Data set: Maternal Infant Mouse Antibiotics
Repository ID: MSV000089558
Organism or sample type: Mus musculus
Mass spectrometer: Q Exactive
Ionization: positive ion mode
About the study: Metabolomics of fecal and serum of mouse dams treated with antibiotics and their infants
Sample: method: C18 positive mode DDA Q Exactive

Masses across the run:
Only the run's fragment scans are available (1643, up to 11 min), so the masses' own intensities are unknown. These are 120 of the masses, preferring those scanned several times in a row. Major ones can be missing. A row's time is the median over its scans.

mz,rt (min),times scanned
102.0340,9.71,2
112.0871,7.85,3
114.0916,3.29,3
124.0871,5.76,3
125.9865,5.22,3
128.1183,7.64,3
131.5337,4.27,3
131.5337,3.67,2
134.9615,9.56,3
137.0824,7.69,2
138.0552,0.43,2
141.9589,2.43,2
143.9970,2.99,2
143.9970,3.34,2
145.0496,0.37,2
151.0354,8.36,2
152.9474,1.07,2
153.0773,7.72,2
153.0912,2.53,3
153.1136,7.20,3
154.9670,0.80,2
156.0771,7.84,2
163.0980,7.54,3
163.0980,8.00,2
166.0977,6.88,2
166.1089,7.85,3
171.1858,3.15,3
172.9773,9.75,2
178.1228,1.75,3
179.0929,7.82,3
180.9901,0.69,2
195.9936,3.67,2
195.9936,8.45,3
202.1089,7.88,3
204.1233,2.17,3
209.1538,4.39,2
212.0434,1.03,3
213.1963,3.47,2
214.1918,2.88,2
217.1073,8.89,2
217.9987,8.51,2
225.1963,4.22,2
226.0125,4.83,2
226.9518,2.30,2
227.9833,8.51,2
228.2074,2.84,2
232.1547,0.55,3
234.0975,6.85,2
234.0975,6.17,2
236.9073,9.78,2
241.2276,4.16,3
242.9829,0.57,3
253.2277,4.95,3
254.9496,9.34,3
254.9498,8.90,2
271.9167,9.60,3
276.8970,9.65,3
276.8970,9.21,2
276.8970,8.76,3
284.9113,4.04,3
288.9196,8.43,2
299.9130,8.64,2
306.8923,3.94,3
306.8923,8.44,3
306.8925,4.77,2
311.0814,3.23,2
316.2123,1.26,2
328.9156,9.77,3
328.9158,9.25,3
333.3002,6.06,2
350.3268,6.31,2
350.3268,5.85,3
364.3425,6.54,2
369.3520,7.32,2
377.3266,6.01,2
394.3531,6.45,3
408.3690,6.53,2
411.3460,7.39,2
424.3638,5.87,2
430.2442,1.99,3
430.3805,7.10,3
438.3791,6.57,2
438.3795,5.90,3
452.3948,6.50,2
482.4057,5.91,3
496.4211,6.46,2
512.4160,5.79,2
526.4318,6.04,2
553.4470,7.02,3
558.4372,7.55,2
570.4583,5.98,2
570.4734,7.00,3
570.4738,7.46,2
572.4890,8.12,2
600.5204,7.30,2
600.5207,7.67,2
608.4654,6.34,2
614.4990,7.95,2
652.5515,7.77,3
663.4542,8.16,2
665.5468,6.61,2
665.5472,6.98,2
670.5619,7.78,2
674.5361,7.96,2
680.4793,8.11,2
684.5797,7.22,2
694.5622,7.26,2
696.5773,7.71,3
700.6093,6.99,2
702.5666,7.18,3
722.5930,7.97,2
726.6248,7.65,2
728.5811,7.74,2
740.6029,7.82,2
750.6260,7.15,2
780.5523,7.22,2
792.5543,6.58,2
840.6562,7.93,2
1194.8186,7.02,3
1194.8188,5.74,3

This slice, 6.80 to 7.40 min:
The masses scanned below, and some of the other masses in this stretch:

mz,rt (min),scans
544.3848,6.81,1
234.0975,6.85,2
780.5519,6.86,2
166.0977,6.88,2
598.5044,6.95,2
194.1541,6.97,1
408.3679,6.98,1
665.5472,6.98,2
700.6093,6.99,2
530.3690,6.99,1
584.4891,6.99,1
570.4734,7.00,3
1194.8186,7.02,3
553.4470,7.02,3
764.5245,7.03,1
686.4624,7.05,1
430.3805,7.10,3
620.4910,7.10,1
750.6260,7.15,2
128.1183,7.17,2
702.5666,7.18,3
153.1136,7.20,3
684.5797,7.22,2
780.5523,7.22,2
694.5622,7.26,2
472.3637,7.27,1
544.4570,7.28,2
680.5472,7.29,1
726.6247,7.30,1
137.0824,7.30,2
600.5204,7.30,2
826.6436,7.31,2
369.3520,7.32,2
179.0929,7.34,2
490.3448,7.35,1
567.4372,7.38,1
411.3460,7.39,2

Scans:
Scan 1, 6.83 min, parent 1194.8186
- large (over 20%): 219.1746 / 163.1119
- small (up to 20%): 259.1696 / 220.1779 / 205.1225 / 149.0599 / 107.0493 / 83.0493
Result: [M+NH4]+ of C73H108O12; best candidate, uncertain: Antioxidant 1010, CC(C)(C)c1cc(CCC(=O)OCC(COC(=O)CCc2cc(C(C)(C)C)c(O)c(C(C)(C)C)c2)(COC(=O)CCc2cc(C(C)(C)C)c(O)c(C(C)(C)C)c2)COC(=O)CCc2cc(C(C)(C)C)c(O)c(C(C)(C)C)c2)cc(C(C)(C)C)c1O.
Structure candidates for C73H108O12 [M+NH4]+, most likely first: Antioxidant 1010, CC(C)(C)c1cc(CCC(=O)OCC(COC(=O)CCc2cc(C(C)(C)C)c(O)c(C(C)(C)C)c2)(COC(=O)CCc2cc(C(C)(C)C)c(O)c(C(C)(C)C)c2)COC(=O)CCc2cc(C(C)(C)C)c(O)c(C(C)(C)C)c2)cc(C(C)(C)C)c1O: 56%; something else: 44%
Peak formulas, by exact mass: 259.1696 C17H23O2+; 219.1746 C15H23O+; 205.1225 C13H17O2+; 163.1119 C11H15O+; 149.0599 C9H9O2+; 107.0493 C7H7O+; 83.0493 C5H7O+

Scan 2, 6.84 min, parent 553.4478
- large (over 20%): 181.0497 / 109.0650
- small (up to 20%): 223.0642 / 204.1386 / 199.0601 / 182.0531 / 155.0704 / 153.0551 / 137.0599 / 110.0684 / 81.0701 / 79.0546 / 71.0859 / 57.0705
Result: Tentative composition C33H61O6+.
Peak formulas, by exact mass: 199.0601 C9H11O5+; 181.0497 C9H9O4+; 155.0704 C8H11O3+; 153.0551 C8H9O3+; 137.0599 C8H9O2+; 109.0650 C7H9O+; 81.0701 C6H9+; 79.0546 C6H7+; 71.0859 C5H11+; 57.0705 C4H9+

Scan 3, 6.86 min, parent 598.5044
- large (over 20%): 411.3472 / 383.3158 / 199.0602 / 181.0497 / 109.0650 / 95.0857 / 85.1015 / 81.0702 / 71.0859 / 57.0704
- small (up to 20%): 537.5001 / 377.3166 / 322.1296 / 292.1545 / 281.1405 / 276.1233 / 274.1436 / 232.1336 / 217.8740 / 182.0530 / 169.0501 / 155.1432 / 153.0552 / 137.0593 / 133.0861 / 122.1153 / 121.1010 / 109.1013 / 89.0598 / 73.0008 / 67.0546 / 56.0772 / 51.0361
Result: Tentative composition C35H68NO6+.
Peak formulas, by exact mass: 411.3472 C25H47O4+; 383.3158 C23H43O4+; 232.1336 C14H18NO2+; 199.0602 C9H11O5+; 181.0497 C9H9O4+; 169.0501 C8H9O4+; 155.1432 C10H19O+; 153.0552 C8H9O3+; 137.0593 C8H9O2+; 121.1010 C9H13+; 109.1013 C8H13+; 109.0650 C7H9O+; 95.0857 C7H11+; 85.1015 C6H13+; 81.0702 C6H9+; 71.0859 C5H11+; 67.0546 C5H7+; 57.0704 C4H9+

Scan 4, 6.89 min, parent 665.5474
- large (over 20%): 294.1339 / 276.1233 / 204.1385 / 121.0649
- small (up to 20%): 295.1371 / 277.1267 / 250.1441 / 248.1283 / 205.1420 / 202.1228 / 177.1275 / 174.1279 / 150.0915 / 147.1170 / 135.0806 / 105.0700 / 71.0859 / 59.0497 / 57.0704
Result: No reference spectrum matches. Formula: undetermined. By mass alone: 174.1279 C12H16N+, 150.0915 C9H12NO+, 147.1170 C11H15+, 135.0806 C9H11O+, 121.0649 C8H9O+, 105.0700 C8H9+, 71.0859 C5H11+, 59.0497 C3H7O+, 57.0704 C4H9+.

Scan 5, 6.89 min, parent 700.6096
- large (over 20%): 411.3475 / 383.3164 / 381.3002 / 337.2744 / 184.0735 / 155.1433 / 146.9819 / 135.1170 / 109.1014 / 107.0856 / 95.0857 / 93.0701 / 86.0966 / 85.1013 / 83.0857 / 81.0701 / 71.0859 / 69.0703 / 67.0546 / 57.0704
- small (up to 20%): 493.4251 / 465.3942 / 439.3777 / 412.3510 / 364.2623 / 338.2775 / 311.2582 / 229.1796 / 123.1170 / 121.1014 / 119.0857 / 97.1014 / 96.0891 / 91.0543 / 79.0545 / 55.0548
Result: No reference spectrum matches. Formula: undetermined. By mass alone: 155.1433 C10H19O+, 135.1170 C10H15+, 123.1170 C9H15+, 121.1014 C9H13+, 119.0857 C9H11+, 109.1014 C8H13+, 107.0856 C8H11+, 97.1014 C7H13+, 95.0857 C7H11+, 93.0701 C7H9+, 91.0543 C7H7+, 86.0966 C5H12N+, 85.1013 C6H13+, 83.0857 C6H11+, 81.0701 C6H9+, 79.0545 C6H7+, 71.0859 C5H11+, 69.0703 C5H9+, 67.0546 C5H7+, 57.0704 C4H9+, 55.0548 C4H7+.

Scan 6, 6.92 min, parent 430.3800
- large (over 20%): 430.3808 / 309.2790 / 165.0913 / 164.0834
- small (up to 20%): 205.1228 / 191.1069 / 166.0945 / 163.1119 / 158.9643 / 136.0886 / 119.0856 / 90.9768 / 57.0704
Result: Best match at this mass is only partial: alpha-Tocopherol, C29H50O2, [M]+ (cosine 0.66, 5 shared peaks). Formula: undetermined. By mass alone: 165.0913 C10H13O2+, 163.1119 C11H15O+, 119.0856 C9H11+, 57.0704 C4H9+.

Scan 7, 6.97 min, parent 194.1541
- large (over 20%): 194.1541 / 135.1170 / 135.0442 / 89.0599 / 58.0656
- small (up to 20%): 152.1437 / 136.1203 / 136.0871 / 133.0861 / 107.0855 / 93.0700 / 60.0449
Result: Likely formula C12H19NO ([M+H]+, ion C12H20NO+).
Structure candidates for C12H19NO [M+H]+, most likely first: N-(1-adamantyl)acetamide, CC(=O)NC12CC3CC(CC(C3)C1)C2: 6%; N-(4,7,7-trimethyl-3-bicyclo[4.1.0]hept-4-enyl)acetamide, CC(=O)NC1CC2C(C=C1C)C2(C)C: 4%; something else: 90%
Peak formulas, by exact mass: 194.1541 C12H20NO+ precursor; 152.1437 C10H18N+ (C2H2O lost); 135.1170 C10H15+ (C2H5NO lost); 107.0855 C8H11+ (C4H9NO lost); 93.0700 C7H9+; 60.0449 C2H6NO+; 58.0656 C3H8N+

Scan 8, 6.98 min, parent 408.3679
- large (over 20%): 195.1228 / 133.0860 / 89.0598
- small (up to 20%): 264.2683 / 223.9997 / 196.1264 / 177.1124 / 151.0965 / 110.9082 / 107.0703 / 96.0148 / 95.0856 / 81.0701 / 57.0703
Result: [M+NH4]+ of C22H46O5; a weak lead is 2-[2-[2-(2-tetradecoxyethoxy)ethoxy]ethoxy]ethanol, CCCCCCCCCCCCCCOCCOCCOCCOCCO or something close to it. Likely class: Organooxygen compounds.
Peak formulas, by exact mass: 195.1228 C8H19O5+; 151.0965 C6H15O4+; 107.0703 C4H11O3+; 95.0856 C7H11+; 81.0701 C6H9+; 57.0703 C4H9+

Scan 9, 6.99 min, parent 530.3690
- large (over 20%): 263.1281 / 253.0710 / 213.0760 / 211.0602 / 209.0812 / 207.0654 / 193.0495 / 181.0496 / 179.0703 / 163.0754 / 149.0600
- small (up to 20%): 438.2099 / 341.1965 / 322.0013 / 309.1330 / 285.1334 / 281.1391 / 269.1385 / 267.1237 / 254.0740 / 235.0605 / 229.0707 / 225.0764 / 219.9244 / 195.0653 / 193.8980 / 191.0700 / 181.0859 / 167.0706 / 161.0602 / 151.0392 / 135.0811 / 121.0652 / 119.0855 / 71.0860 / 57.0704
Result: Likely formula C28H48O8 ([M+NH4]+, ion C28H52NO8+). This scan alone may not settle the call.
Peak formulas, by exact mass: 341.1965 C18H29O6+; 285.1334 C14H21O6+; 281.1391 C15H21O5+; 269.1385 C14H21O5+; 267.1237 C14H19O5+; 263.1281 C15H19O4+; 253.0710 C12H13O6+; 235.0605 C12H11O5+; 229.0707 C10H13O6+; 225.0764 C11H13O5+; 213.0760 C10H13O5+; 211.0602 C10H11O5+; 209.0812 C11H13O4+; 207.0654 C11H11O4+; 195.0653 C10H11O4+; 193.0495 C10H9O4+; 191.0700 C11H11O3+; 181.0859 C10H13O3+; 181.0496 C9H9O4+; 179.0703 C10H11O3+; 167.0706 C9H11O3+; 163.0754 C10H11O2+; 161.0602 C10H9O2+; 151.0392 C8H7O3+; 149.0600 C9H9O2+; 135.0811 C9H11O+; 121.0652 C8H9O+; 119.0855 C9H11+; 71.0860 C5H11+; 57.0704 C4H9+

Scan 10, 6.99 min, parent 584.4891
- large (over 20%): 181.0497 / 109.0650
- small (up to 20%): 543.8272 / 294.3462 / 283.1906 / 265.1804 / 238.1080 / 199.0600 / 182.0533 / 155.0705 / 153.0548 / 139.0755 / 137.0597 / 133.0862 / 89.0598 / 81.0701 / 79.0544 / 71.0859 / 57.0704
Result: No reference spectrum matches. Formula: undetermined. By mass alone: 155.0705 C8H11O3+, 153.0548 C8H9O3+, 133.0862 C6H13O3+, 109.0650 C7H9O+, 89.0598 C4H9O2+, 71.0859 C5H11+, 57.0704 C4H9+.

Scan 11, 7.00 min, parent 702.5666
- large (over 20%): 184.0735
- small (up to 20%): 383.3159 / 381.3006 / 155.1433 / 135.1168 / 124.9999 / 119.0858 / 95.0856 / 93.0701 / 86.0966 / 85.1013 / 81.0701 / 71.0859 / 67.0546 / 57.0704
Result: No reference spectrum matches. Formula: undetermined. By mass alone: 135.1168 C10H15+, 95.0856 C7H11+, 93.0701 C7H9+, 86.0966 C5H12N+, 85.1013 C6H13+, 81.0701 C6H9+, 71.0859 C5H11+, 67.0546 C5H7+, 57.0704 C4H9+.

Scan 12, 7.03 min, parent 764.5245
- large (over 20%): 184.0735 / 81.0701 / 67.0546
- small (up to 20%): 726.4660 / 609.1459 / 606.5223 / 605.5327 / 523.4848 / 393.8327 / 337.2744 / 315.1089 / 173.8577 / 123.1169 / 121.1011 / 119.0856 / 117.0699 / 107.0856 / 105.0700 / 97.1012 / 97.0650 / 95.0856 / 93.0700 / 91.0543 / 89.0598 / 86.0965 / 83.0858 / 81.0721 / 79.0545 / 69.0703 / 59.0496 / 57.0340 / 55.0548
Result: Tentative composition C43H75NO8P+. Likely class: Glycerophospholipids.
Peak formulas, by exact mass: 337.2744 C21H37O3+; 184.0735 C5H15NO4P+; 123.1169 C9H15+; 121.1011 C9H13+; 119.0856 C9H11+; 117.0699 C9H9+; 107.0856 C8H11+; 105.0700 C8H9+; 97.1012 C7H13+; 97.0650 C6H9O+; 95.0856 C7H11+; 93.0700 C7H9+; 91.0543 C7H7+; 86.0965 C5H12N+; 83.0858 C6H11+; 81.0701 C6H9+; 79.0545 C6H7+; 69.0703 C5H9+; 67.0546 C5H7+; 59.0496 C3H7O+; 57.0340 C3H5O+; 55.0548 C4H7+

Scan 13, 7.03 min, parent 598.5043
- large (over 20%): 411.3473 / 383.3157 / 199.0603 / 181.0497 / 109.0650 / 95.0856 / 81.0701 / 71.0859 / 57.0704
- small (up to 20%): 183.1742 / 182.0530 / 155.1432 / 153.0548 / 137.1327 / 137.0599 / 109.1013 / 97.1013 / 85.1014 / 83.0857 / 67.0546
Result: Tentative composition C35H68NO6+.
Peak formulas, by exact mass: 411.3473 C25H47O4+; 383.3157 C23H43O4+; 199.0603 C9H11O5+; 183.1742 C12H23O+; 181.0497 C9H9O4+; 155.1432 C10H19O+; 153.0548 C8H9O3+; 137.1327 C10H17+; 137.0599 C8H9O2+; 109.1013 C8H13+; 109.0650 C7H9O+; 97.1013 C7H13+; 95.0856 C7H11+; 85.1014 C6H13+; 83.0857 C6H11+; 81.0701 C6H9+; 71.0859 C5H11+; 67.0546 C5H7+; 57.0704 C4H9+

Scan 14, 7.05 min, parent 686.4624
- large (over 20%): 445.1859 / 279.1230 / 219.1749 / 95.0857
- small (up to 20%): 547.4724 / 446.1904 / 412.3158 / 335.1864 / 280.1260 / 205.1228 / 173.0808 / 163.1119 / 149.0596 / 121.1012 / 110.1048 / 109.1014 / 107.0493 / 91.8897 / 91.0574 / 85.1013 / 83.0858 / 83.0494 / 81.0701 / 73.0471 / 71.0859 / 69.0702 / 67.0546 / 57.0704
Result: Likely formula C40H60O8 ([M+NH4]+, ion C40H64NO8+). Likely class: Benzene and substituted derivatives.
Structure candidates for C40H60O8 [M+NH4]+, most likely first: CC(C)(C)c1cc(CCC(=O)OCC2(COC(=O)CCc3cc(C(C)(C)C)c(O)c(C(C)(C)C)c3)COCOC2)cc(C(C)(C)C)c1O (in silico): 14%; CC(COC=O)(COC(=O)CCc1cc(C(C)(C)C)c(O)c(C(C)(C)C)c1)COC(=O)CCc1cc(C(C)(C)C)c(O)c(C(C)(C)C)c1: 5%; something else: 81%
Peak formulas, by exact mass: 445.1859 C24H29O8+; 335.1864 C19H27O5+; 279.1230 C15H19O5+; 219.1749 C15H23O+; 205.1228 C13H17O2+; 173.0808 C8H13O4+; 163.1119 C11H15O+; 149.0596 C9H9O2+; 121.1012 C9H13+; 109.1014 C8H13+; 107.0493 C7H7O+; 95.0857 C7H11+; 85.1013 C6H13+; 83.0858 C6H11+; 83.0494 C5H7O+; 81.0701 C6H9+; 71.0859 C5H11+; 69.0702 C5H9+; 67.0546 C5H7+; 57.0704 C4H9+

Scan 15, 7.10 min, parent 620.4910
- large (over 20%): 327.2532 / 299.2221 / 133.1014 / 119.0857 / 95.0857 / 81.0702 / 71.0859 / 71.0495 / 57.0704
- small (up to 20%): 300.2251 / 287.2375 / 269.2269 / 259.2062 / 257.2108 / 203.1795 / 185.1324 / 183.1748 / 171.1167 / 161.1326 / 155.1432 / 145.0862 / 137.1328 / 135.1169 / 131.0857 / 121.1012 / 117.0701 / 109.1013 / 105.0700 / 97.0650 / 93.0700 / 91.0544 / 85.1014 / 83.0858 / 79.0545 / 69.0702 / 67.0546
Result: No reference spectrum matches. Ranked ion formulas (unconfirmed): C37H66NO6+, score 0.44; C34H70NO6S+, score 0.10. By mass alone: 171.1167 C13H15+, 161.1326 C12H17+, 155.1432 C10H19O+, 145.0862 C7H13O3+, 137.1328 C10H17+, 135.1169 C10H15+, 133.1014 C10H13+, 131.0857 C10H11+, 121.1012 C9H13+, 119.0857 C9H11+, 117.0701 C9H9+, 109.1013 C8H13+, 105.0700 C8H9+, 97.0650 C6H9O+, 95.0857 C7H11+, 93.0700 C7H9+, 91.0544 C7H7+, 85.1014 C6H13+, 83.0858 C6H11+, 81.0702 C6H9+, 79.0545 C6H7+, 71.0859 C5H11+, 71.0495 C4H7O+, 69.0702 C5H9+, 67.0546 C5H7+, 57.0704 C4H9+.

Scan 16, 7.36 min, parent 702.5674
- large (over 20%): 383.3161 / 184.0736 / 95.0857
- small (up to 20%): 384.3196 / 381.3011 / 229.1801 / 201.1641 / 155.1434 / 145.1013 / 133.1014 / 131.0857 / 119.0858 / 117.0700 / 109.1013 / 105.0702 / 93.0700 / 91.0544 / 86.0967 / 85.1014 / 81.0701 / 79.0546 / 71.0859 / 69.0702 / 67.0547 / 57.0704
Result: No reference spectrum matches. Formula: undetermined. By mass alone: 155.1434 C10H19O+, 131.0857 C10H11+, 119.0858 C9H11+, 109.1013 C8H13+, 95.0857 C7H11+, 91.0544 C7H7+, 86.0967 C5H12N+, 85.1014 C6H13+, 81.0701 C6H9+, 71.0859 C5H11+, 67.0547 C5H7+, 57.0704 C4H9+.

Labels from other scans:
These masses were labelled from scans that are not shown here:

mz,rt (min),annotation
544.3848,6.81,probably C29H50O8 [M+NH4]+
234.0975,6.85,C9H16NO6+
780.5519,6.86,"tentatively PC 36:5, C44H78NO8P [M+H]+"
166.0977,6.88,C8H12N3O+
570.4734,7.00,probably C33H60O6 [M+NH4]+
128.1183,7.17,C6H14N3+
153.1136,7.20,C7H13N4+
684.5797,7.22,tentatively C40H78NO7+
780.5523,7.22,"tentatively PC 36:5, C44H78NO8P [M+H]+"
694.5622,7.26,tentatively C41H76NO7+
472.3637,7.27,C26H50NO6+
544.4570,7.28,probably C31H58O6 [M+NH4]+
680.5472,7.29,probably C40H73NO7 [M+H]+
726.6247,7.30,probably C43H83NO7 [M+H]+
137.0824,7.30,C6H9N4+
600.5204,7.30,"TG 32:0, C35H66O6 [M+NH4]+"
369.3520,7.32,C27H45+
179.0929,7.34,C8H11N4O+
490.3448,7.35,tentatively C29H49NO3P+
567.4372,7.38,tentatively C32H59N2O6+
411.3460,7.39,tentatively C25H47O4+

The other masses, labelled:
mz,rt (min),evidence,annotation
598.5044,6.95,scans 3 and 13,tentatively C35H68NO6+
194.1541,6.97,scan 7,probably C12H19NO [M+H]+
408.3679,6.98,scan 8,"tentatively 2-[2-[2-(2-tetradecoxyethoxy)ethoxy]ethoxy]ethanol or an isomer, C22H46O5 [M+NH4]+, usually a lab contaminant"
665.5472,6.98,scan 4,unlabelled
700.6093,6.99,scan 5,unlabelled
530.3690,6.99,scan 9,probably C28H48O8 [M+NH4]+
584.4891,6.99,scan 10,unlabelled
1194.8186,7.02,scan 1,"tentatively Antioxidant 1010, C73H108O12 [M+NH4]+, usually a lab contaminant"
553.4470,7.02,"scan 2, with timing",probably [M+H]+ of the molecule that gives 570.4734 (C33H60O6)
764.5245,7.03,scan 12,tentatively C43H75NO8P+
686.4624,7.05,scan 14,probably C40H60O8 [M+NH4]+
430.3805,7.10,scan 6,unlabelled
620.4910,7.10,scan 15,unlabelled
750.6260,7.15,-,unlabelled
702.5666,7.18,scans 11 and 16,unlabelled
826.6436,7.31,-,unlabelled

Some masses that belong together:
- At 7.00 min, 2 masses probably come from one molecule, C33H60O6: 570.4734 [M+NH4]+ and 553.4470 [M+H]+.